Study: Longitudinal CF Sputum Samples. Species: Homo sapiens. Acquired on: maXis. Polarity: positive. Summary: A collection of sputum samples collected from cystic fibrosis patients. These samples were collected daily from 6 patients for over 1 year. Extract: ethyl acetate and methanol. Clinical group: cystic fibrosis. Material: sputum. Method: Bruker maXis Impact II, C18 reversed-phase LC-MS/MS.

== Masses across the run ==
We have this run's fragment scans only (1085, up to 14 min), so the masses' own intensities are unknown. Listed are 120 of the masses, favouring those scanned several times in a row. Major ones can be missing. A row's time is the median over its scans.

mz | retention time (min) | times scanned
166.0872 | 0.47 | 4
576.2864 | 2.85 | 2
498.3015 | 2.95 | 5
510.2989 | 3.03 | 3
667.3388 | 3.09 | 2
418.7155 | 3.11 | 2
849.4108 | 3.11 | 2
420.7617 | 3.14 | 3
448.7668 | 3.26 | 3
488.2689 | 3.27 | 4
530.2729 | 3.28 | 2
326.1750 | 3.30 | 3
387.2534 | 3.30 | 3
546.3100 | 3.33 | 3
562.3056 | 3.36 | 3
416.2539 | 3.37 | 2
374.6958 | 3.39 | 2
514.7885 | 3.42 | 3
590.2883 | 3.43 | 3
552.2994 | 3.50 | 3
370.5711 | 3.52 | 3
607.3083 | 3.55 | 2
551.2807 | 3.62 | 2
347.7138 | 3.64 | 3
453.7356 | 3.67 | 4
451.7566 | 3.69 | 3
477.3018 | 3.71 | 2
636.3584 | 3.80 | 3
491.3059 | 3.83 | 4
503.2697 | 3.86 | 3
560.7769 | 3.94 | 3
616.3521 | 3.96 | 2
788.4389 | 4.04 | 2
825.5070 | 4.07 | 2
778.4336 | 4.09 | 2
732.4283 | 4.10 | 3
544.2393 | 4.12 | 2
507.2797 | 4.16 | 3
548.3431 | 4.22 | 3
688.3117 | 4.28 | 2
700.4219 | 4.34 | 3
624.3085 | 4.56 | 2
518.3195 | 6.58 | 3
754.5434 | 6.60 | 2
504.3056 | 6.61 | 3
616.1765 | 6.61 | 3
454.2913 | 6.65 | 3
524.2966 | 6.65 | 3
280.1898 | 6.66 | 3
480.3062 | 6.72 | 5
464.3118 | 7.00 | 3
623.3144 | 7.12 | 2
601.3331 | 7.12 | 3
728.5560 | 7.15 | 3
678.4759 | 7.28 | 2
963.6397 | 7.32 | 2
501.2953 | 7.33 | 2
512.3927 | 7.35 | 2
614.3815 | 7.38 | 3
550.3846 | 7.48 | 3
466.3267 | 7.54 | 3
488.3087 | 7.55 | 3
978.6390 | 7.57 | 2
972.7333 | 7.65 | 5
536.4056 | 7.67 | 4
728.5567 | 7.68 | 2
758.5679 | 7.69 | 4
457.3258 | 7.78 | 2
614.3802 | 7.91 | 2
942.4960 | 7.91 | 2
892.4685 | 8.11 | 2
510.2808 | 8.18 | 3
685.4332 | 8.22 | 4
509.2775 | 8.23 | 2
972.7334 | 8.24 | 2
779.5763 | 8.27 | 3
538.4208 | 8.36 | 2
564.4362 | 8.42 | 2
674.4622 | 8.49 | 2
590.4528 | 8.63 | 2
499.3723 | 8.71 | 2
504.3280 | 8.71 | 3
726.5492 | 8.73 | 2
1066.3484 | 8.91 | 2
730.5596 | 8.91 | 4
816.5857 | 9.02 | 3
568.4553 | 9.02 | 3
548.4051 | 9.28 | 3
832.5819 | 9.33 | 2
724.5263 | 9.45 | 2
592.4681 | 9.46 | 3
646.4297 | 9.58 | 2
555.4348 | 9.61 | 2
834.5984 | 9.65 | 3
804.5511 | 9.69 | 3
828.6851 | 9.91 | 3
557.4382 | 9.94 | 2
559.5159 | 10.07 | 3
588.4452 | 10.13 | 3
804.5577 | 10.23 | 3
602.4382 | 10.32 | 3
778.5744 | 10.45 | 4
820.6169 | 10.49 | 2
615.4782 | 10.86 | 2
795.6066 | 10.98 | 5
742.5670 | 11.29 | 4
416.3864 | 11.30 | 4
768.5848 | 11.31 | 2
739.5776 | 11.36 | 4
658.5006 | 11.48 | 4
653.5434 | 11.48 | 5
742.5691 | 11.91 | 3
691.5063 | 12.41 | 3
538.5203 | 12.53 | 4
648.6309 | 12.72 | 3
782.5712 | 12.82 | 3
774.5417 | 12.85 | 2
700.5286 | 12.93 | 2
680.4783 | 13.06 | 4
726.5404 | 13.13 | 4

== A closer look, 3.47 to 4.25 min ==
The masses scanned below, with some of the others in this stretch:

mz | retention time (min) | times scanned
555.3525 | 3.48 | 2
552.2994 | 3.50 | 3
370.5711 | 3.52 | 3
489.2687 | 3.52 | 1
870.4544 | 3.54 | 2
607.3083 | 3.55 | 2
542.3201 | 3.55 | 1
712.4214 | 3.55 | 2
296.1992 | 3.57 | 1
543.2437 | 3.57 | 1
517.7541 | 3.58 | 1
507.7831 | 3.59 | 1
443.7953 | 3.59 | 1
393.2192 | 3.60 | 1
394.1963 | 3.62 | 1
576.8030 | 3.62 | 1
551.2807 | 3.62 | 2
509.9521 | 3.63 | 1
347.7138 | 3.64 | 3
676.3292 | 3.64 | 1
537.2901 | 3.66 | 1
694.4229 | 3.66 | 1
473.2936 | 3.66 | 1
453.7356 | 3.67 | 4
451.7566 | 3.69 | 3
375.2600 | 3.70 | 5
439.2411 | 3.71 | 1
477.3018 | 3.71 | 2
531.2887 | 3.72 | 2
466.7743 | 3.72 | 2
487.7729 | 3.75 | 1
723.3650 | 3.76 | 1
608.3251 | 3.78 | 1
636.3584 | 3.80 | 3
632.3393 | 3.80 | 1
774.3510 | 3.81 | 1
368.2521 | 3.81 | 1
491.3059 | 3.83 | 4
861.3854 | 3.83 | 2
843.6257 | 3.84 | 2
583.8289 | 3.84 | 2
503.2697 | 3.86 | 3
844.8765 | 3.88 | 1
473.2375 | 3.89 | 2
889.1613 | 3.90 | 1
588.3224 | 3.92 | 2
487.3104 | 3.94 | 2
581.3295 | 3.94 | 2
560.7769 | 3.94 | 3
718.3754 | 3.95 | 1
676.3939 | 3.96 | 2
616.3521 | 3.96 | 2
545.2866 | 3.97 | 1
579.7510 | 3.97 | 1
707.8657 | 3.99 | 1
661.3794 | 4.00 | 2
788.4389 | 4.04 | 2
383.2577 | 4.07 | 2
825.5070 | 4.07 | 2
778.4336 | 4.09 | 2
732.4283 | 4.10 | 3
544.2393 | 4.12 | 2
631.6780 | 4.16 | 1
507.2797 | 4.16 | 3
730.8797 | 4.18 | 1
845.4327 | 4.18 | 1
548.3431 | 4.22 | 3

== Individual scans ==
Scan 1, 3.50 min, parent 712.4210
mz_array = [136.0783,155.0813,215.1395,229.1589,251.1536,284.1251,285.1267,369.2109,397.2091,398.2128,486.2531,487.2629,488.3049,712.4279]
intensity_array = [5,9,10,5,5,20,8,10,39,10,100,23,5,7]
Likely formula C33H57N7O10 ([M+H]+, ion C33H58N7O10+).
Peaks: 712.4279: C33H58N7O10+ precursor; 487.2629: C23H39N2O9+; 251.1536: C17H19N2+; 229.1589: C16H21O+; 215.1395: C10H19N2O3+; 155.0813: C7H11N2O2+

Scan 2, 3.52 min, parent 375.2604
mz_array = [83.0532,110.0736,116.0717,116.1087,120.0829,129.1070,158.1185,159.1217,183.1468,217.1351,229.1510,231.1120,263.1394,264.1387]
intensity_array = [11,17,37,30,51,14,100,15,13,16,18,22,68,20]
Low-mass fragments fit 158.1185 C8H16NO2+.

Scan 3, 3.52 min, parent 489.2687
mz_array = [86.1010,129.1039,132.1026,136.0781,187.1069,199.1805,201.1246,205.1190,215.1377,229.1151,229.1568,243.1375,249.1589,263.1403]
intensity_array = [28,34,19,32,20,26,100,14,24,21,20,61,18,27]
Ion formula probably C25H37N4O6+. Another ion of the same compound would help confirm this.
Peaks: 249.1589: C14H21N2O2+; 243.1375: C16H19O2+; 229.1151: C5H17N4O6+; 215.1377: C10H19N2O3+; 205.1190: C8H17N2O4+; 199.1805: C11H23N2O+; 187.1069: C8H15N2O3+; 132.1026: C6H14NO2+

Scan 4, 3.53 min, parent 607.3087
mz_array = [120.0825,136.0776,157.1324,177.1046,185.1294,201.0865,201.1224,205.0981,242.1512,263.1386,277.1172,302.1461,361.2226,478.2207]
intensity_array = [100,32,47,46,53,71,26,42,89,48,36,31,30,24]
Likely formula C28H42N6O9 ([M+H]+, ion C28H43N6O9+). This scan alone may not settle the call.
Peaks: 263.1386: C14H19N2O3+; 205.0981: C11H13N2O2+; 201.1224: C9H17N2O3+; 185.1294: C9H17N2O2+; 157.1324: C8H17N2O+

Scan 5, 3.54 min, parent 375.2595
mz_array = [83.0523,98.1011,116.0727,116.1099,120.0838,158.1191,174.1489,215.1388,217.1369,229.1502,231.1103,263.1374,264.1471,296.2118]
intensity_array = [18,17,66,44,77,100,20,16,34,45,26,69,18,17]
No annotation.

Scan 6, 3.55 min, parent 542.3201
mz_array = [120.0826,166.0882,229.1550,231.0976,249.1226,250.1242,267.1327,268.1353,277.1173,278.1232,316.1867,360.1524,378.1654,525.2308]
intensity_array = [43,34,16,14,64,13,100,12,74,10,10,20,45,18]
No confident match or formula.

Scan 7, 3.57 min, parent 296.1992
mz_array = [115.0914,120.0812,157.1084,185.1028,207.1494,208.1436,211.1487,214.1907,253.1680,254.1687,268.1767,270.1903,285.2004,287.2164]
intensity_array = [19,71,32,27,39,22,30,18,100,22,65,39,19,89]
Low-mass fragments fit 120.0812 C8H10N+. Often a marker: 120.0812 (phenylalanine immonium); isomers are possible.

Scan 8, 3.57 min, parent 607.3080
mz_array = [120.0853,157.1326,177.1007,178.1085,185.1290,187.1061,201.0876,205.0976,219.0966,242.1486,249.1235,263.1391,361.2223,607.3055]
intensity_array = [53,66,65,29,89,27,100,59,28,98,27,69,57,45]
Likely formula C28H42N6O9 ([M+H]+, ion C28H43N6O9+).
Peaks: 607.3055: C28H43N6O9+ precursor; 263.1391: C14H19N2O3+; 249.1235: C13H17N2O3+; 242.1486: C11H20N3O3+; 205.0976: C11H13N2O2+; 185.1290: C9H17N2O2+; 178.1085: C8H12N5+; 177.1007: C10H13N2O+; 157.1326: C8H17N2O+

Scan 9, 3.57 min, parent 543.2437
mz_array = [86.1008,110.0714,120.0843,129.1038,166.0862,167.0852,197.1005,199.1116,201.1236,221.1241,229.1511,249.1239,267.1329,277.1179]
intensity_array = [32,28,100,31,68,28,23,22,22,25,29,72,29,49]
Ion formula probably C27H35N4O8+.
Peaks: 277.1179: C14H17N2O4+; 267.1329: C13H19N2O4+; 249.1239: C13H17N2O3+; 221.1241: C7H17N4O4+; 201.1236: C9H17N2O3+; 199.1116: C14H15O+; 197.1005: C7H17O6+; 167.0852: C13H11+; 166.0862: C9H12NO2+; 110.0714: C5H8N3+

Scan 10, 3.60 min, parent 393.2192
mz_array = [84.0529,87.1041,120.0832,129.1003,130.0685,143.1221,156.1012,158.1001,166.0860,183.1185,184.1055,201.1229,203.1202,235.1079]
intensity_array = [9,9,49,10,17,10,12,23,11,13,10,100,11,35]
Candidate ion formulas, none certain: C21H33N2O3S+, score 0.17.

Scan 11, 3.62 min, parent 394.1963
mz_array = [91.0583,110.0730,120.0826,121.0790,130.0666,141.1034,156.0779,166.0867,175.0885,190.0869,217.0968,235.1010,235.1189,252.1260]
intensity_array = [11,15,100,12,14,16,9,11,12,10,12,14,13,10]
The ion is C19H28N3O6+. This scan alone may not settle the call. Some main peaks are unassigned, so the spectrum may be mixed.

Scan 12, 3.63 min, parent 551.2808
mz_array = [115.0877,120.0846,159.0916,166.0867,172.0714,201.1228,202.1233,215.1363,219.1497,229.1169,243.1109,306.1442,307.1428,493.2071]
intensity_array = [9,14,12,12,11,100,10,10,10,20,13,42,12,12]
Likely formula C25H38N6O8 ([M+H]+, ion C25H39N6O8+). This scan alone may not settle the call.
Peaks: 306.1442: C15H20N3O4+; 229.1169: C10H17N2O4+; 219.1497: C13H19N2O+; 201.1228: C9H17N2O3+; 172.0714: C6H10N3O3+; 166.0867: C9H12NO2+; 159.0916: C10H11N2+

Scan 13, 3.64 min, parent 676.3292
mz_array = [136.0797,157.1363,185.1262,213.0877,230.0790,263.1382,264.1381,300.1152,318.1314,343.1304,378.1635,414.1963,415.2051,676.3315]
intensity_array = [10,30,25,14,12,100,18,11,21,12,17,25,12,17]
Likely formula C31H45N7O10 ([M+H]+, ion C31H46N7O10+). Likely class: Peptidomimetics. This scan alone may not settle the call.
Peaks: 676.3315: C31H46N7O10+ precursor; 300.1152: C7H18N5O8+; 264.1381: C18H18NO+; 263.1382: C14H19N2O3+

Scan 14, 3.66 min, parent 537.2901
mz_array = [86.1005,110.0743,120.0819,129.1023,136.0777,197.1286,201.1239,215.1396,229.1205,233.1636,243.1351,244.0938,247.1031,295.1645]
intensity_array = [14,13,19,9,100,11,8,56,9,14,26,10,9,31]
Likely formula C26H40N4O8 ([M+H]+, ion C26H41N4O8+). Likely class: Polypeptides.
Peaks: 295.1645: C15H23N2O4+; 247.1031: C8H15N4O5+; 243.1351: C11H19N2O4+; 233.1636: C14H21N2O+; 215.1396: C10H19N2O3+; 201.1239: C9H17N2O3+; 197.1286: C10H17N2O2+; 129.1023: C6H13N2O+

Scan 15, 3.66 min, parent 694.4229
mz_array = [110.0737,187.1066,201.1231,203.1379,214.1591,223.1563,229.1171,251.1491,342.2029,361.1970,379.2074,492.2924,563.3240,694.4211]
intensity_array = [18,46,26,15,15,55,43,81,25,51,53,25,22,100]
Likely formula C32H55N9O8 ([M+H]+, ion C32H56N9O8+).
Peaks: 694.4211: C32H56N9O8+ precursor; 563.3240: C26H43N8O6+; 214.1591: C15H20N+; 203.1379: C9H19N2O3+; 201.1231: C9H17N2O3+; 187.1066: C8H15N2O3+

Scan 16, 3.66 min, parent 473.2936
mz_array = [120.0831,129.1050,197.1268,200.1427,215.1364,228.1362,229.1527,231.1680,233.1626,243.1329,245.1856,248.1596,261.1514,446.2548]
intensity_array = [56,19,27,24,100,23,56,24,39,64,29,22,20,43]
Ion formula probably C22H41N4O7+. This scan alone may not settle the call.
Peaks: 248.1596: C10H22N3O4+; 245.1856: C12H25N2O3+; 243.1329: C11H19N2O4+; 233.1626: C14H21N2O+; 231.1680: C11H23N2O3+; 229.1527: C11H21N2O3+; 200.1427: C14H18N+; 197.1268: C10H17N2O2+

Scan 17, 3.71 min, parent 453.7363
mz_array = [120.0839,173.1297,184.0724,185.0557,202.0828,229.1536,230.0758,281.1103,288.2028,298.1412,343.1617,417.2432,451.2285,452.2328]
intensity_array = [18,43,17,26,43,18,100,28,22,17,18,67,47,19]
Unassigned.

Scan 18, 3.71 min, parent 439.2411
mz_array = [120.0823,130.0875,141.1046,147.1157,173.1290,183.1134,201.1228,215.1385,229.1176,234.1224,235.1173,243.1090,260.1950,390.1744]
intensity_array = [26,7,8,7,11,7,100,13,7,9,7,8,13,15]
Ion formula probably C22H35N2O7+. This scan alone may not settle the call.
Peaks: 235.1173: C10H19O6+; 229.1176: C10H17N2O4+; 215.1385: C10H19N2O3+; 201.1228: C9H17N2O3+; 183.1134: C9H15N2O2+; 173.1290: C8H17N2O2+; 147.1157: C11H15+

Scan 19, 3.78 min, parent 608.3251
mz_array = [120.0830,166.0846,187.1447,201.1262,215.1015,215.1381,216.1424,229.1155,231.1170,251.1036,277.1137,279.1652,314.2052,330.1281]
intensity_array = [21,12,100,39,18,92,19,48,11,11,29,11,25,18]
Ion formula probably C29H46N5O9+. This scan alone may not settle the call.
Peaks: 279.1652: C10H23N4O5+; 277.1137: C9H17N4O6+; 251.1036: C12H15N2O4+; 231.1170: C18H15+; 215.1381: C10H19N2O3+; 215.1015: C9H15N2O4+; 201.1262: C14H17O+; 187.1447: C9H19N2O2+

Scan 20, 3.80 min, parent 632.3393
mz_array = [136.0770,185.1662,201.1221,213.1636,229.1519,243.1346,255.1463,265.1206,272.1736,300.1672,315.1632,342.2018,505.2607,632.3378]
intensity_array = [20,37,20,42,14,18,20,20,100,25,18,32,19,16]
Ion formula probably C30H46N7O8+. This scan alone may not settle the call.
Peaks: 632.3378: C30H46N7O8+ precursor; 505.2607: C25H37N4O7+; 213.1636: C16H21+; 201.1221: C9H17N2O3+

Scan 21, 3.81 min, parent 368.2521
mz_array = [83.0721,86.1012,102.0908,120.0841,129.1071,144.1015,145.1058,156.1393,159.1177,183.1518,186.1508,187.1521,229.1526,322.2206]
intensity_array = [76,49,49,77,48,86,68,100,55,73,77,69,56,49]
Ion formula probably C19H34N3O4+. Some main peaks are unassigned, so the spectrum may be mixed.

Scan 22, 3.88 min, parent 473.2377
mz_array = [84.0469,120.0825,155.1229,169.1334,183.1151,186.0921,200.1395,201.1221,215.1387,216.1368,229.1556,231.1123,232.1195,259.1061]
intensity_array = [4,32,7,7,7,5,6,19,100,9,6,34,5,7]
Likely formula C24H32N4O6 ([M+H]+, ion C24H33N4O6+).
Candidates, with the chance of each: CC(C)C(NC(=O)C1CCCN1C(=O)C(Cc1ccccc1)NC(=O)C1CCC(=O)N1)C(=O)O as [M+H]+ (in silico), p=0.17; CC(C)C(NC(=O)C1CCCN1C(=O)C(Cc1ccccc1)NC(=O)C(N)CCC(=O)O)C(=O)O as [M+H-H2O]+ (in silico), p=0.03; something else, p=0.80
Peaks: 259.1061: C14H15N2O3+; 231.1123: C13H15N2O2+; 229.1556: C11H21N2O3+; 216.1368: C14H18NO+; 215.1387: C10H19N2O3+; 201.1221: C9H17N2O3+; 200.1395: C9H18N3O2+; 186.0921: C12H12NO+; 183.1151: C14H15+; 169.1334: C9H17N2O+

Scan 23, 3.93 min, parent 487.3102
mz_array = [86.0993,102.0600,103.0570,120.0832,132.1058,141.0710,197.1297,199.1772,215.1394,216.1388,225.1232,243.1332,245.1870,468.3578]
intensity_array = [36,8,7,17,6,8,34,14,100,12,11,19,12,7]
Likely formula C23H42N4O7 ([M+H]+, ion C23H43N4O7+). This scan alone may not settle the call.
Peaks: 245.1870: C12H25N2O3+; 243.1332: C11H19N2O4+; 225.1232: C11H17N2O3+; 216.1388: C14H18NO+; 215.1394: C10H19N2O3+

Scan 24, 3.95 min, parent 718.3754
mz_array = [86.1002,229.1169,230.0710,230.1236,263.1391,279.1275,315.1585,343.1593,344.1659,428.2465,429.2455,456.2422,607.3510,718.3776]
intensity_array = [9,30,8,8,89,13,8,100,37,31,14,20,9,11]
Likely formula C34H51N7O10 ([M+H]+, ion C34H52N7O10+).
Peaks: 718.3776: C34H52N7O10+ precursor; 263.1391: C14H19N2O3+; 230.1236: C8H16N5O3+; 229.1169: C10H17N2O4+

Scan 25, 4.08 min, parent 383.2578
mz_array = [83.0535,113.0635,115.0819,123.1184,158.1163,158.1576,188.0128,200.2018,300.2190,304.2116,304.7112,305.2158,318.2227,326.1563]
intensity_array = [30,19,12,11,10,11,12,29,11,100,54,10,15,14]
No confident match or formula.

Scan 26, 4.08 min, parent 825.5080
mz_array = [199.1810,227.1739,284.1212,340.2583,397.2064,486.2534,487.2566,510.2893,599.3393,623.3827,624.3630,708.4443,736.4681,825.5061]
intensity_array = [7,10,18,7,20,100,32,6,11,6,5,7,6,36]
Ion formula probably C39H69N8O11+.
Peaks: 825.5061: C39H69N8O11+ precursor; 340.2583: C18H34N3O3+; 199.1810: C11H23N2O+

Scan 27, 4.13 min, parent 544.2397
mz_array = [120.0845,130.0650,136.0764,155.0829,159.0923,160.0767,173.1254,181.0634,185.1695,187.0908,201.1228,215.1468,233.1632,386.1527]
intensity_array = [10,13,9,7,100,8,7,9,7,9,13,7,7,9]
Likely formula C26H33N5O8 ([M+H]+, ion C26H34N5O8+). This scan alone may not settle the call.
Peaks: 386.1527: C16H24N3O8+; 233.1632: C14H21N2O+; 201.1228: C9H17N2O3+; 181.0634: C13H9O+; 159.0923: C10H11N2+; 136.0764: C8H10NO+; 130.0650: C9H8N+

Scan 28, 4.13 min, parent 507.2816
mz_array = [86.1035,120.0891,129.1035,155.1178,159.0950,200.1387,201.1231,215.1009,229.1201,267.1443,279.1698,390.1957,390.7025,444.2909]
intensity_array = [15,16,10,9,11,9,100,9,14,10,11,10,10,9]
Likely formula C25H38N4O7 ([M+H]+, ion C25H39N4O7+). This scan alone may not settle the call.
Candidates for C25H38N4O7 [M+H]+, with the chance of each: CC(C)CC(NC(=O)C(NC(=O)C(N)CCC(=O)O)C(C)C)C(=O)NC(Cc1ccccc1)C(=O)O, p=0.14; something else, p=0.86
Peaks: 279.1698: C15H23N2O3+; 215.1009: C9H15N2O4+; 201.1231: C9H17N2O3+; 200.1387: C9H18N3O2+; 155.1178: C8H15N2O+

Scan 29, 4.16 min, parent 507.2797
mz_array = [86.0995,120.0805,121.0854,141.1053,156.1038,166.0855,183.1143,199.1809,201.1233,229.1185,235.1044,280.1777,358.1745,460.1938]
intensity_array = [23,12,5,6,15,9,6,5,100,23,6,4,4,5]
Likely formula C25H38N4O7 ([M+H]+, ion C25H39N4O7+).
Candidates for C25H38N4O7 [M+H]+, with the chance of each: CC(C)CC(NC(=O)C(NC(=O)C(N)CCC(=O)O)C(C)C)C(=O)NC(Cc1ccccc1)C(=O)O, p=0.19; CCC(C)C(NC(=O)C(N)CC(=O)O)C(=O)NC(C(=O)NC(Cc1ccccc1)C(=O)O)C(C)CC (in silico), p=0.03; something else, p=0.78
Peaks: 358.1745: C19H24N3O4+; 229.1185: C10H17N2O4+; 201.1233: C9H17N2O3+; 199.1809: C11H23N2O+; 166.0855: C9H12NO2+; 120.0805: C8H10N+

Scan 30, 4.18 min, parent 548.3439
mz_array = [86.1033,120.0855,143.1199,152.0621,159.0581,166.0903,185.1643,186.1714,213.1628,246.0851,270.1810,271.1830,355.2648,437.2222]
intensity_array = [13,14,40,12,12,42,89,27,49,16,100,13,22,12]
Likely formula C28H45N5O6 ([M+H]+, ion C28H46N5O6+). Likely class: Polypeptides. This scan alone may not settle the call.
Peaks: 355.2648: C24H35O2+; 270.1810: C13H24N3O3+; 246.0851: C12H12N3O3+; 213.1628: C16H21+; 186.1714: C8H20N5+; 185.1643: C10H21N2O+

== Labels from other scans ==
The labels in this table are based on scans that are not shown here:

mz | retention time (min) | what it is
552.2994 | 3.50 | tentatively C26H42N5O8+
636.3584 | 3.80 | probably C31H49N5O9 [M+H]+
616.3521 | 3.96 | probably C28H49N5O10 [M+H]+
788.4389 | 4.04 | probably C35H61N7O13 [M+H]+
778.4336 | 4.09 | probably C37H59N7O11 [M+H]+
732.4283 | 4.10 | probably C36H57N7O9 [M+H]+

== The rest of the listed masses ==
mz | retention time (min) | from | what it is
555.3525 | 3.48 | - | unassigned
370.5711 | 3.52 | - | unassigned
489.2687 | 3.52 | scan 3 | tentatively C25H37N4O6+
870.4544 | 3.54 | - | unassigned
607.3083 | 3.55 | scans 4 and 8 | probably C28H42N6O9 [M+H]+
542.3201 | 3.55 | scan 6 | unassigned
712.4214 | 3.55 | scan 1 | probably C33H57N7O10 [M+H]+
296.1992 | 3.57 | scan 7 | unassigned
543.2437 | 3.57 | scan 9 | tentatively C27H35N4O8+
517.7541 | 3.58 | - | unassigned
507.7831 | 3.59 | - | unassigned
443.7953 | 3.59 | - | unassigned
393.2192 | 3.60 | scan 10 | unassigned
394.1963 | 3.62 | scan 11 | probably C19H28N3O6+ (the spectrum may be mixed)
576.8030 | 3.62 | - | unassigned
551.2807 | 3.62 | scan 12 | probably C25H38N6O8 [M+H]+
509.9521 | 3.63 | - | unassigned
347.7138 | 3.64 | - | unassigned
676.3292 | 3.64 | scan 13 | probably C31H45N7O10 [M+H]+
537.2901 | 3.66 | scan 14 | probably C26H40N4O8 [M+H]+
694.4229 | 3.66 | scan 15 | probably C32H55N9O8 [M+H]+
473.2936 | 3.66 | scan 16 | tentatively C22H41N4O7+
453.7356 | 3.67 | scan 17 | unassigned
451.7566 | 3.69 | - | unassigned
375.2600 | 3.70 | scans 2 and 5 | unassigned
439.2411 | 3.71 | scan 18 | tentatively C22H35N2O7+
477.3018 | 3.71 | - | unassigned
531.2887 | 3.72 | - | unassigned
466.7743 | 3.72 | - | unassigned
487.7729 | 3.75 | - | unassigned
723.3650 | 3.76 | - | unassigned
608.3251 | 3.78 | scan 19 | tentatively C29H46N5O9+
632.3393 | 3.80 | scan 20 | tentatively C30H46N7O8+
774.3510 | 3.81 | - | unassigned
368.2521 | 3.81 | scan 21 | tentatively C19H34N3O4+ (the spectrum may be mixed)
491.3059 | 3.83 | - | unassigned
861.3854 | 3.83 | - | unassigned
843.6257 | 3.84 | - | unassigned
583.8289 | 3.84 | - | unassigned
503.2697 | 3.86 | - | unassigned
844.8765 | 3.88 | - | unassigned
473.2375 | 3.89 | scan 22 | probably C24H32N4O6 [M+H]+
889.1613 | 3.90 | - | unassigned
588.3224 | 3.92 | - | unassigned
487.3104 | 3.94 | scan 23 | probably C23H42N4O7 [M+H]+
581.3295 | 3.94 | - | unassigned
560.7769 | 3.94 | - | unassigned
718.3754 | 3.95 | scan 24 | probably C34H51N7O10 [M+H]+
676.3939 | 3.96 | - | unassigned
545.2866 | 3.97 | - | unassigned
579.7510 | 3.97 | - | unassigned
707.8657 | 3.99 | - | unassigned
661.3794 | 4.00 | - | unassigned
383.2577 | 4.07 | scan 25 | unassigned
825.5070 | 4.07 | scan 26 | tentatively C39H69N8O11+
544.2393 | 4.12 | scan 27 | probably C26H33N5O8 [M+H]+
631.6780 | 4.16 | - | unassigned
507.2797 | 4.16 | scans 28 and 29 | probably C25H38N4O7 [M+H]+
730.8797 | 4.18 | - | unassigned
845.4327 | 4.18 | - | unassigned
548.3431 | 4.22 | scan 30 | probably C28H45N5O6 [M+H]+